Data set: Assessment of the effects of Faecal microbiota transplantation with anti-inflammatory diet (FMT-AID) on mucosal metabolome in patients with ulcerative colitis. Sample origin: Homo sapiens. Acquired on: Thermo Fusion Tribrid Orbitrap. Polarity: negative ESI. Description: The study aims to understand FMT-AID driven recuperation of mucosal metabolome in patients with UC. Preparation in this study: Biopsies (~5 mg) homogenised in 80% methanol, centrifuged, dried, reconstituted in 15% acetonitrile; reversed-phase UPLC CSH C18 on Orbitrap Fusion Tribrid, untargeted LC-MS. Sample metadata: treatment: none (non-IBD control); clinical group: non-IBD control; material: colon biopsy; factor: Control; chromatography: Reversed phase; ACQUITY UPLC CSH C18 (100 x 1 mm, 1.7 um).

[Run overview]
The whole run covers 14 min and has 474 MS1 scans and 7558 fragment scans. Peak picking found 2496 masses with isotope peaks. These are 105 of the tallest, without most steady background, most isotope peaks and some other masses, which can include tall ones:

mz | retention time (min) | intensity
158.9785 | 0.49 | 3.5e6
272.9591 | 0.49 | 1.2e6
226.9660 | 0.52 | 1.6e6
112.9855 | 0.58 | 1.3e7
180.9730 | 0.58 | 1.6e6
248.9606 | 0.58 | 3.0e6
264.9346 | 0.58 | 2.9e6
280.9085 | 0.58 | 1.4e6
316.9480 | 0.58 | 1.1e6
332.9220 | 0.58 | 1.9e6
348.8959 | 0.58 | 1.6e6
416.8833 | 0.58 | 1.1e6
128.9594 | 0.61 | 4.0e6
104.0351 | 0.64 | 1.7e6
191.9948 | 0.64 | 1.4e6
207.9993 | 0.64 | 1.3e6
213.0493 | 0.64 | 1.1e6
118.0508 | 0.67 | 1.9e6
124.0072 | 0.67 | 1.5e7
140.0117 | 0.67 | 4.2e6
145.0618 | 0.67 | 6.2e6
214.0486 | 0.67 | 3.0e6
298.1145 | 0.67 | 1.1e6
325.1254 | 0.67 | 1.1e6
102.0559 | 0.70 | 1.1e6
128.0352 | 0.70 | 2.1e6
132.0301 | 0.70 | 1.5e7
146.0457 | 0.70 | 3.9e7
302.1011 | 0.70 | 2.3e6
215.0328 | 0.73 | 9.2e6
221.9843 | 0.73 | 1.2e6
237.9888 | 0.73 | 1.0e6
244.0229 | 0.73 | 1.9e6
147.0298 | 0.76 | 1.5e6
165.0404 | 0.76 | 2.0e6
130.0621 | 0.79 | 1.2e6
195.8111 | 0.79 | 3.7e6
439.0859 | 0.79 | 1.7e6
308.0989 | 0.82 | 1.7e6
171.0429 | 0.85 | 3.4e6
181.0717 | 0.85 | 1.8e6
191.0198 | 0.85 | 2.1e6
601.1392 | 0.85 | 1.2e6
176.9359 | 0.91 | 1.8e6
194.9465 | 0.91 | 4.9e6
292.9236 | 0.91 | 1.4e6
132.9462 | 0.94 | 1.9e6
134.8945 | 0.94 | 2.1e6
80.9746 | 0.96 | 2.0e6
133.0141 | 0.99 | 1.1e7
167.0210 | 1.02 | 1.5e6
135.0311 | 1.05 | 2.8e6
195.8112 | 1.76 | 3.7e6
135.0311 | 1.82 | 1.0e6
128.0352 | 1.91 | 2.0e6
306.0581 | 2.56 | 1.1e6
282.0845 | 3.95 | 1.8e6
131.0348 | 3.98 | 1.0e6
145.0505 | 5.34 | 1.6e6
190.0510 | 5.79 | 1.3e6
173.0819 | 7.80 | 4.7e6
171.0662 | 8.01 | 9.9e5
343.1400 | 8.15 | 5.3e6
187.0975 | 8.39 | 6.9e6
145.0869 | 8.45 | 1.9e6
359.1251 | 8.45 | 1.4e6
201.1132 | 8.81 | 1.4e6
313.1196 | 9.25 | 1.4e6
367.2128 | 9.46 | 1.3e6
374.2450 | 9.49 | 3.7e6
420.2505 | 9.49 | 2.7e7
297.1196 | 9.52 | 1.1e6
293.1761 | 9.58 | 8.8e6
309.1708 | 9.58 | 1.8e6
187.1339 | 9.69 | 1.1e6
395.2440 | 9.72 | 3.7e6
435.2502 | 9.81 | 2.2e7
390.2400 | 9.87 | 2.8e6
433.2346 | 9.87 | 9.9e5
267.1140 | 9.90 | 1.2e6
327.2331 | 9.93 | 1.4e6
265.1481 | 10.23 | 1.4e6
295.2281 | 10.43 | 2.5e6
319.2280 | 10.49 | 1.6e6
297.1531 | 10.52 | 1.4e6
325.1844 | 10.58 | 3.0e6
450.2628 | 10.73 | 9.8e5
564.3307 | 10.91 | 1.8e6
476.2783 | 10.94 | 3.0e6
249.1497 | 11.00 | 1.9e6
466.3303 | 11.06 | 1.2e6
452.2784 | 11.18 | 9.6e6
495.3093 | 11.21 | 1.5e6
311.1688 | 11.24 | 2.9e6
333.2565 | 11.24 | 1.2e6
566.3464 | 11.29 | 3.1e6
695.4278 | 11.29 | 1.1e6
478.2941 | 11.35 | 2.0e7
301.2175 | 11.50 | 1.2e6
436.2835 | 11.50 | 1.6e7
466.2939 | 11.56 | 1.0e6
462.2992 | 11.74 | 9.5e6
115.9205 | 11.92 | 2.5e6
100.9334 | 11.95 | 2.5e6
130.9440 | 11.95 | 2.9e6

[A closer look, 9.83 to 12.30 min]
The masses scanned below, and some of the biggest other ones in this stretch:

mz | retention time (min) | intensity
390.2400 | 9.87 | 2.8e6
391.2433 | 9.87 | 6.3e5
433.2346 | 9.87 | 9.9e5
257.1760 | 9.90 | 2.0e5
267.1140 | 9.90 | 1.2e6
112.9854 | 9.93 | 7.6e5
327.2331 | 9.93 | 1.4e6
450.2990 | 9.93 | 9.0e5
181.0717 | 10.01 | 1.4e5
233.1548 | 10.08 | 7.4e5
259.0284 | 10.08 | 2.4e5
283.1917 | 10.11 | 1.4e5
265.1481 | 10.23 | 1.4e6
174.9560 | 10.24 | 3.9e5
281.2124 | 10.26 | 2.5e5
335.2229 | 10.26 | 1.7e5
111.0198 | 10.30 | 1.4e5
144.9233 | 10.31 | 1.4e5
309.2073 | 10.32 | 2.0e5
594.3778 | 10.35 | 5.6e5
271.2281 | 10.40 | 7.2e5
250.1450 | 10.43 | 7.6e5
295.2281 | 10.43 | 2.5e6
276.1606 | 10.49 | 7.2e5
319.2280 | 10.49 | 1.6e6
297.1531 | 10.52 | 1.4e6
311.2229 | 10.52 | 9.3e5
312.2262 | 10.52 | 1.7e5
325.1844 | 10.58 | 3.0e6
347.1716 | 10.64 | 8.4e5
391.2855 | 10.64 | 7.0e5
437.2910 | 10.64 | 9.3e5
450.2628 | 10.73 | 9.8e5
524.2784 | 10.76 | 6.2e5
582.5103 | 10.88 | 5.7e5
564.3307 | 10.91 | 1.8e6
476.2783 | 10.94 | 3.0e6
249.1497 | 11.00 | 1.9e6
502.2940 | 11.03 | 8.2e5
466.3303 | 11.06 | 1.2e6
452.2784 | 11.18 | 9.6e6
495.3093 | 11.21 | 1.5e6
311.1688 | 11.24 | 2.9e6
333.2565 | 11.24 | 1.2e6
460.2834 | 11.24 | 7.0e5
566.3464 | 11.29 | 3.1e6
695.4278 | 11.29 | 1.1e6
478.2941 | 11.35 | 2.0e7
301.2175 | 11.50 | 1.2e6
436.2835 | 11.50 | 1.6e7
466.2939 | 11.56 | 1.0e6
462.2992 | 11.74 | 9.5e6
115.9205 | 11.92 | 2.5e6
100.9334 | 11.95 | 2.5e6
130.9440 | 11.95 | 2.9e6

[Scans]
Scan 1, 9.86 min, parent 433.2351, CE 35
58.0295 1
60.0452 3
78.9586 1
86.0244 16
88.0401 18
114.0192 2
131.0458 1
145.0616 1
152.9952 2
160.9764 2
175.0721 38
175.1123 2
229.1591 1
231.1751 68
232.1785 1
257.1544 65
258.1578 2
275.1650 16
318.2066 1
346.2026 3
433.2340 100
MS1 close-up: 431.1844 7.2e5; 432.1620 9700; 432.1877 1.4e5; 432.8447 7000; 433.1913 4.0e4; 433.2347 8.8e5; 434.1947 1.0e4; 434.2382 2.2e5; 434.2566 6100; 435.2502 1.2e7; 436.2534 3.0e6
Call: Best ion formula, uncertain: C23H33N2O6-.
Fragment ions:
86.0244: C3H4NO2-
88.0401: C3H6NO2-
175.0721: C6H11N2O4-
231.1751: C16H23O-
257.1544: C17H21O2- loss of C6H12N2O4
275.1650: C17H23O3- loss of C6H10N2O3
433.2340: C23H33N2O6- precursor

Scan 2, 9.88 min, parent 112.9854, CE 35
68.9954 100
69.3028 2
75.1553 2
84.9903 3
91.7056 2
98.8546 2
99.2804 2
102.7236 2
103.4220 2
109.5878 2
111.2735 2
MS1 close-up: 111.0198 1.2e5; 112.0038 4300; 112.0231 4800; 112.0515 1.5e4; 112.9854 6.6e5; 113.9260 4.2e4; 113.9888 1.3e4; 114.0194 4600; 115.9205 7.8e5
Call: Best ion formula, uncertain: C2F3O2-.
Fragment ions:
68.9954: CF3- loss of CO2
Ranked candidates for C2HF3O2 [M-H]-:
49% Trifluoroacetic acid, O=C(O)C(F)(F)F
51% not listed

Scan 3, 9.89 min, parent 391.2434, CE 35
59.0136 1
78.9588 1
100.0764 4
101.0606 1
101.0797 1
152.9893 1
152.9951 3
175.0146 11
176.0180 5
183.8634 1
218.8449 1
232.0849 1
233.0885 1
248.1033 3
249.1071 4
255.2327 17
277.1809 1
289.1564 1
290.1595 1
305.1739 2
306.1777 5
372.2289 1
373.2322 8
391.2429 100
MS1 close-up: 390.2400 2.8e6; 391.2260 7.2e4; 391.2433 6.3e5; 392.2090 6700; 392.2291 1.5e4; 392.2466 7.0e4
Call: Best ion formula, uncertain: C21H32N3O4-. The selected precursor is its M+1 isotope peak.

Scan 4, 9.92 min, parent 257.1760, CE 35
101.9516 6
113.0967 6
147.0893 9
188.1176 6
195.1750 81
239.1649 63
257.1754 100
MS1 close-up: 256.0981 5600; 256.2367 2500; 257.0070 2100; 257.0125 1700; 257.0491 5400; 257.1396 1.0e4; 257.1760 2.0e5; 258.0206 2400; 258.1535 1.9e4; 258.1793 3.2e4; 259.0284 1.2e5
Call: Ion C14H25O4-, likely [M-H]- of C14H26O4; structure open. Class: Fatty Acyls.
Fragment ions:
113.0967: C7H13O- loss of C7H12O3
195.1750: C13H23O- loss of CH2O3
239.1649: C14H23O3- loss of H2O
257.1754: C14H25O4- precursor
Ranked candidates for C14H26O4 [M-H]-:
16% Tetradecanedioic acid, O=C(O)CCCCCCCCCCCCC(=O)O
84% not listed

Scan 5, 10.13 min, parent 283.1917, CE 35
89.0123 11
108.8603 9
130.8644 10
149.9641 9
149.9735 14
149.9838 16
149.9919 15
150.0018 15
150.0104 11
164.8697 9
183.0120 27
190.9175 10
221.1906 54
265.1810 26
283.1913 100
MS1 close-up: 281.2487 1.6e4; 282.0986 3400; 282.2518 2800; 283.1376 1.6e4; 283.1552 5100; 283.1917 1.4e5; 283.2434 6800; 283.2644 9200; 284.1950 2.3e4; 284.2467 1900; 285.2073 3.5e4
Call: Ion formula C16H27O4-; adduct and structure open.

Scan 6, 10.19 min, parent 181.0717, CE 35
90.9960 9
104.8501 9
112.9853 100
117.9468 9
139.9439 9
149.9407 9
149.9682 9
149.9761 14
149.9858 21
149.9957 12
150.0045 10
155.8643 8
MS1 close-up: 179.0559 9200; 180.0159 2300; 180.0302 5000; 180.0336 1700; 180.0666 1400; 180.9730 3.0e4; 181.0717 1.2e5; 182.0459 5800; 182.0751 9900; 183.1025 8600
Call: Best ion formula, uncertain: C6H13O6-. This scan alone may not settle the call. Some main peaks are unassigned, so the spectrum may be mixed.

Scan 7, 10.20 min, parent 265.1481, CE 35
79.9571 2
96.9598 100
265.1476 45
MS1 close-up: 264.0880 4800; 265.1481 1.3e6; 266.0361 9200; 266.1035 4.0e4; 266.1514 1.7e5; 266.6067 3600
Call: Likely Dodecyl sulfate, CCCCCCCCCCCCOS(=O)(=O)O or a close isomer (C12H26O4S, [M-H]-). Class: Organic sulfuric acids and derivatives.
Fragment ions:
96.9598: HO4S- loss of C12H24
265.1476: C12H25O4S- precursor

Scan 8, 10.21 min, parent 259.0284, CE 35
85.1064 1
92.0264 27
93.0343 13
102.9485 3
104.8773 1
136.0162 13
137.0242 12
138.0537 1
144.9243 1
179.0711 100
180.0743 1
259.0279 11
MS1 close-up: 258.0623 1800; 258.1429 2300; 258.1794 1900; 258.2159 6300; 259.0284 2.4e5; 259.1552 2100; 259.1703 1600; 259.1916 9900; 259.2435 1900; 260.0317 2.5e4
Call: Likely propyl 4-hydroxybenzoate sulfate, CCCOC(=O)c1ccc(OS(=O)(=O)O)cc1 (C10H12O6S, [M-H]-). Class: Benzene and substituted derivatives.
Fragment ions:
92.0264: C6H4O-•
93.0343: C6H5O- loss of C4H6O5S
136.0162: C7H4O3-•
137.0242: C7H5O3- loss of C3H6O3S
179.0711: C10H11O3- (*Oc1ccc(C(=O)OCCC)cc1)
259.0279: C10H11O6S- precursor
Ranked candidates for C10H12O6S [M-H]-:
76% propyl 4-hydroxybenzoate sulfate, CCCOC(=O)c1ccc(OS(=O)(=O)O)cc1
24% not listed

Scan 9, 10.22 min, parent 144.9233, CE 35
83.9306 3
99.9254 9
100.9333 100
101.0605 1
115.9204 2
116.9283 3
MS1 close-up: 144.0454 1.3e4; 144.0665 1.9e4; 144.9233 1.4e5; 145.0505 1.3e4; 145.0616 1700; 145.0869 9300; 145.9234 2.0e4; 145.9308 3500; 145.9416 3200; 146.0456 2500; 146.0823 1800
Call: Reads as inorganic or metal-containing ion.

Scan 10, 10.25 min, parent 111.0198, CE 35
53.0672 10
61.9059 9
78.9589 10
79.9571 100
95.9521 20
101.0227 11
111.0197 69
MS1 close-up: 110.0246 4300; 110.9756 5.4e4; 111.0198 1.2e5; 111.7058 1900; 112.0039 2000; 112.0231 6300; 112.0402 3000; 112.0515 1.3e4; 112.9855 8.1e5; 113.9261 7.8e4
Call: Reads as inorganic or metal-containing ion.

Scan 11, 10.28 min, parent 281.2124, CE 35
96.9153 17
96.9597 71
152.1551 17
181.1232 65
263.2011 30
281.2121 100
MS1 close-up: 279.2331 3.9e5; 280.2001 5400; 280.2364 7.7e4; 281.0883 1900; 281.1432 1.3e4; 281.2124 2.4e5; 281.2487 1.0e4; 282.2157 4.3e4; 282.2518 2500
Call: Ion formula C17H29O3-; adduct and structure open.

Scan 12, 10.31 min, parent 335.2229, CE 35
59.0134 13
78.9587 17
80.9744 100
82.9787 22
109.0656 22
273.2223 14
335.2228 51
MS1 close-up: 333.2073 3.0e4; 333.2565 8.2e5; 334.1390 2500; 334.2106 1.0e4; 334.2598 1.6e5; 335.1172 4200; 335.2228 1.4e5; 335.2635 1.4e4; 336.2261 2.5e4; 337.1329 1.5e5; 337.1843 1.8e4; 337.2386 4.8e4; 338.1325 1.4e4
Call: Best ion formula, uncertain: C20H31O4-.

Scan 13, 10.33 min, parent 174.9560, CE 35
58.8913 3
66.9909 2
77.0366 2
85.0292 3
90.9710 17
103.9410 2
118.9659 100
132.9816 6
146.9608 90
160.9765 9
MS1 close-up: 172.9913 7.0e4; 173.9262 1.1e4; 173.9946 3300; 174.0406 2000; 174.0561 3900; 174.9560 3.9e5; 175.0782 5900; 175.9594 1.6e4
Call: Reads as calcium adduct ion (CaC3H3O6-).

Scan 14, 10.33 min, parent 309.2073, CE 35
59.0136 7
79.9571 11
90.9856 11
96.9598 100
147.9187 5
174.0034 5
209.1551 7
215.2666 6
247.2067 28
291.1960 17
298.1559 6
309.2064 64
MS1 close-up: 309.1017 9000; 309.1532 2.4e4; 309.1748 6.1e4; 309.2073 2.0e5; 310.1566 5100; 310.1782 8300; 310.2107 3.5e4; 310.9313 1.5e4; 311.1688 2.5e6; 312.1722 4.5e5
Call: Ion C18H29O4-, likely [M-H]- of C18H30O4; structure open.

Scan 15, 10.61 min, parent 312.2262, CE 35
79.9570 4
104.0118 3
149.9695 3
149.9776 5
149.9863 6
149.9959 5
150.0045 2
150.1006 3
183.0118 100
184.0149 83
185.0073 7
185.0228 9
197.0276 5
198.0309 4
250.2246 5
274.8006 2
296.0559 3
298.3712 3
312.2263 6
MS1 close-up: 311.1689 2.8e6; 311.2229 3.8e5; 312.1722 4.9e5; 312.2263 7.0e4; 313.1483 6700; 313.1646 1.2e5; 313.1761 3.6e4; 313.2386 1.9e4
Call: Ion formula C18H31O4-; adduct and structure open. The selected precursor is its M+1 isotope peak. The spectrum may be mixed.

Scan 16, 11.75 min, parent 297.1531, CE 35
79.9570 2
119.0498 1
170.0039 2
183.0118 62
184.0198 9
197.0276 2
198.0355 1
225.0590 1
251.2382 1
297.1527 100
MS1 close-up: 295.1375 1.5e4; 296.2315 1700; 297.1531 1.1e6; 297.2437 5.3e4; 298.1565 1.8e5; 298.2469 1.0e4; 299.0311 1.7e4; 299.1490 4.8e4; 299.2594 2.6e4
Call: Ion formula C16H25O3S-; adduct and structure open. Class: Benzene and substituted derivatives.
Fragment ions:
183.0118: C8H7O3S- loss of C8H18
184.0198: C8H8O3S-•
297.1527: C16H25O3S- precursor

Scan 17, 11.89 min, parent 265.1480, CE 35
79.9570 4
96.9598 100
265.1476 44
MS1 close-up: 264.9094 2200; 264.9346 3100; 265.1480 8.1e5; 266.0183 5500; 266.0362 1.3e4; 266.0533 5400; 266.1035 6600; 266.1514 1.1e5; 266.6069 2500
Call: Likely Dodecyl sulfate, CCCCCCCCCCCCOS(=O)(=O)O or a close isomer (C12H26O4S, [M-H]-). Class: Organic sulfuric acids and derivatives.
Fragment ions:
96.9598: HO4S- loss of C12H24
265.1476: C12H25O4S- precursor

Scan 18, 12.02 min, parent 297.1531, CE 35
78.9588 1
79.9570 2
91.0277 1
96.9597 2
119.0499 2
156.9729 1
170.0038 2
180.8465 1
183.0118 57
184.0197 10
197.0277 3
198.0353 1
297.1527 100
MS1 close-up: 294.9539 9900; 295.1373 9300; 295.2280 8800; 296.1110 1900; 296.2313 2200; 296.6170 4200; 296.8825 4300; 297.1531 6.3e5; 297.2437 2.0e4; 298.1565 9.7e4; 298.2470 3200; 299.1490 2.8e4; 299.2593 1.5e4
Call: Ion formula C16H25O3S-; adduct and structure open. Class: Benzene and substituted derivatives.
Fragment ions:
183.0118: C8H7O3S- loss of C8H18
184.0197: C8H8O3S-•
197.0277: C9H9O3S- loss of C7H16
297.1527: C16H25O3S- precursor

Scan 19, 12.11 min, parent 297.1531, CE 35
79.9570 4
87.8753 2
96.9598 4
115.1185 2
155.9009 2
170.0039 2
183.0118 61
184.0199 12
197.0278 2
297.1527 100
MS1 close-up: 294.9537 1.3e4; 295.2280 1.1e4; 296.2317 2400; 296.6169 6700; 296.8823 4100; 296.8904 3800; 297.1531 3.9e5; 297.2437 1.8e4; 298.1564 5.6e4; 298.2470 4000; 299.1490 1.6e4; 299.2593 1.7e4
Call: Ion C16H25O3S-, likely [M-H]- of C16H26O3S; structure open. Class: Benzene and substituted derivatives.
Fragment ions:
183.0118: C8H7O3S- loss of C8H18
184.0199: C8H8O3S-•
297.1527: C16H25O3S- precursor
Ranked candidates for C16H26O3S [M-H]-:
19% 4-decan-3-ylbenzenesulfonic acid, CCCCCCCC(CC)c1ccc(S(=O)(=O)O)cc1
7% 4-decan-2-ylbenzenesulfonic acid, CCCCCCCCC(C)c1ccc(S(=O)(=O)O)cc1
5% 4-decylbenzenesulfonic acid, CCCCCCCCCCc1ccc(S(=O)(=O)O)cc1
4% 4-decan-5-ylbenzenesulfonic acid, CCCCCC(CCCC)c1ccc(S(=O)(=O)O)cc1
4% C10-LAS, CCCCCCC(CCC)c1ccc(S(=O)(=O)O)cc1
61% not listed

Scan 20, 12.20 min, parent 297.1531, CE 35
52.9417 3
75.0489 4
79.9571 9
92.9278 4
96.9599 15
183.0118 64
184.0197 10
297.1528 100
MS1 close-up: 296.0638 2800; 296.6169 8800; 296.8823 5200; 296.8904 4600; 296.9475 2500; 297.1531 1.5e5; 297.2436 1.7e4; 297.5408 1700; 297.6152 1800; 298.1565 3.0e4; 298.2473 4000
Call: Ion C16H25O3S-, likely [M-H]- of C16H26O3S; structure open. Class: Benzene and substituted derivatives.
Fragment ions:
183.0118: C8H7O3S- loss of C8H18
184.0197: C8H8O3S-•
297.1528: C16H25O3S- precursor
Ranked candidates for C16H26O3S [M-H]-:
18% 4-decan-3-ylbenzenesulfonic acid, CCCCCCCC(CC)c1ccc(S(=O)(=O)O)cc1
7% 4-decan-2-ylbenzenesulfonic acid, CCCCCCCCC(C)c1ccc(S(=O)(=O)O)cc1
5% 4-decylbenzenesulfonic acid, CCCCCCCCCCc1ccc(S(=O)(=O)O)cc1
4% 4-decan-5-ylbenzenesulfonic acid, CCCCCC(CCCC)c1ccc(S(=O)(=O)O)cc1
4% C10-LAS, CCCCCCC(CCC)c1ccc(S(=O)(=O)O)cc1
62% not listed

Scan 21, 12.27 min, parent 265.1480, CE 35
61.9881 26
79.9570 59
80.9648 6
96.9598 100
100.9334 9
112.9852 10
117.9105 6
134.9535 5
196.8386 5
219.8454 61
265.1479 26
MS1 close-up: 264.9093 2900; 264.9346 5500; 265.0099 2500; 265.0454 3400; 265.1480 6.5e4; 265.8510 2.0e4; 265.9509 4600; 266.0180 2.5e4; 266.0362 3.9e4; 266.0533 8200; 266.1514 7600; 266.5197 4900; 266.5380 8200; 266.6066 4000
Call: Ion formula C12H25O4S-; adduct and structure open. Class: Organic sulfuric acids and derivatives.
Fragment ions:
80.9648: HO3S- loss of C12H24O
96.9598: HO4S- loss of C12H24
265.1479: C12H25O4S- precursor

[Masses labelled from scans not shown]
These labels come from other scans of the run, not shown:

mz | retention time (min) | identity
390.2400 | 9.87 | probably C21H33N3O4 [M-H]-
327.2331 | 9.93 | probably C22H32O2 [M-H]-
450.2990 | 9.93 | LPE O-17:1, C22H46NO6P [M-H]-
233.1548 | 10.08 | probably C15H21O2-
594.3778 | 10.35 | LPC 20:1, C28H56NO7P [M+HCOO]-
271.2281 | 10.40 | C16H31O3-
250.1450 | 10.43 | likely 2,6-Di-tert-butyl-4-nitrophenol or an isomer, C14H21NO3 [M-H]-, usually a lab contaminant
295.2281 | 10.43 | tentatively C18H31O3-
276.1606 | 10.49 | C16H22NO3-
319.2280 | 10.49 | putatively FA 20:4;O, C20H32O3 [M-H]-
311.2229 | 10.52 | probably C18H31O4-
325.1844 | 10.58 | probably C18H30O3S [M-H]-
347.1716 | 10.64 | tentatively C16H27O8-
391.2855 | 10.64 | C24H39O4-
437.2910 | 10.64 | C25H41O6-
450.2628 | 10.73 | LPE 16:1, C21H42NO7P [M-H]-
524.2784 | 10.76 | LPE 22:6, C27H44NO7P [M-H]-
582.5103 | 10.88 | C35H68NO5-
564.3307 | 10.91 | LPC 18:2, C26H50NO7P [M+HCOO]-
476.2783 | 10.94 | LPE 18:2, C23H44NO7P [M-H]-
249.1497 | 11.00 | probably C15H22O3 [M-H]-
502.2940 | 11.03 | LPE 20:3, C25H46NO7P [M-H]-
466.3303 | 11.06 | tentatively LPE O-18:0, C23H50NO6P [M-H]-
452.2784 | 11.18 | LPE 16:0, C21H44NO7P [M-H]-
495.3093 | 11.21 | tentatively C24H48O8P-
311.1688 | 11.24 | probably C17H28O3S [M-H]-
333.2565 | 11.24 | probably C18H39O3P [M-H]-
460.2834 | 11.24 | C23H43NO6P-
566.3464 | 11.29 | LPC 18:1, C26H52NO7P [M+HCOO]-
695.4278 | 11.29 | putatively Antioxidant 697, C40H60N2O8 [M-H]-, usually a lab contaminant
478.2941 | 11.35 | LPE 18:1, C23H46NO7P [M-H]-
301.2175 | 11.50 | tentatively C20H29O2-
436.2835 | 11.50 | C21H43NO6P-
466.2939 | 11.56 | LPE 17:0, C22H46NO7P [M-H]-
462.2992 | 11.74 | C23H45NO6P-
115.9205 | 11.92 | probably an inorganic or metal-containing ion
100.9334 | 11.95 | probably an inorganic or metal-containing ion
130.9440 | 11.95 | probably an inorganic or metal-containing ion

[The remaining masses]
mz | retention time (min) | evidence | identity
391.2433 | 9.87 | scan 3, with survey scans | probably an isotope peak of 390.2400
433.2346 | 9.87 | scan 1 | tentatively C23H33N2O6-
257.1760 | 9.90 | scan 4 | probably C14H26O4 [M-H]-
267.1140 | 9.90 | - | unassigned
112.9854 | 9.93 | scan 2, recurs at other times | tentatively C2F3O2- (perhaps background, or a peak's tail)
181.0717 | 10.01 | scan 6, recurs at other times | tentatively C6H13O6- (the spectrum may be mixed) (perhaps background, or a peak's tail)
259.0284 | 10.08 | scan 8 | likely propyl 4-hydroxybenzoate sulfate, C10H12O6S [M-H]-
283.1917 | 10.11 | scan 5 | probably C16H27O4-
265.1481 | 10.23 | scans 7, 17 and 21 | likely Dodecyl sulfate or an isomer, C12H26O4S [M-H]-, usually a lab contaminant
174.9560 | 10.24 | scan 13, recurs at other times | probably a calcium adduct ion (perhaps background, or a peak's tail)
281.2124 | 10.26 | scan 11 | probably C17H29O3-
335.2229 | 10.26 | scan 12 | tentatively C20H31O4-
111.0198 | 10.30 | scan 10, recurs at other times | probably an inorganic or metal-containing ion (perhaps background, or a peak's tail)
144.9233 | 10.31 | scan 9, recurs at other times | probably an inorganic or metal-containing ion (perhaps background, or a peak's tail)
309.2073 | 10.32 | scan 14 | probably C18H30O4 [M-H]-
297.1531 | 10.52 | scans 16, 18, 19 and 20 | probably C16H26O3S [M-H]-
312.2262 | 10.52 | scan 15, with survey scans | probably an isotope peak of 311.2229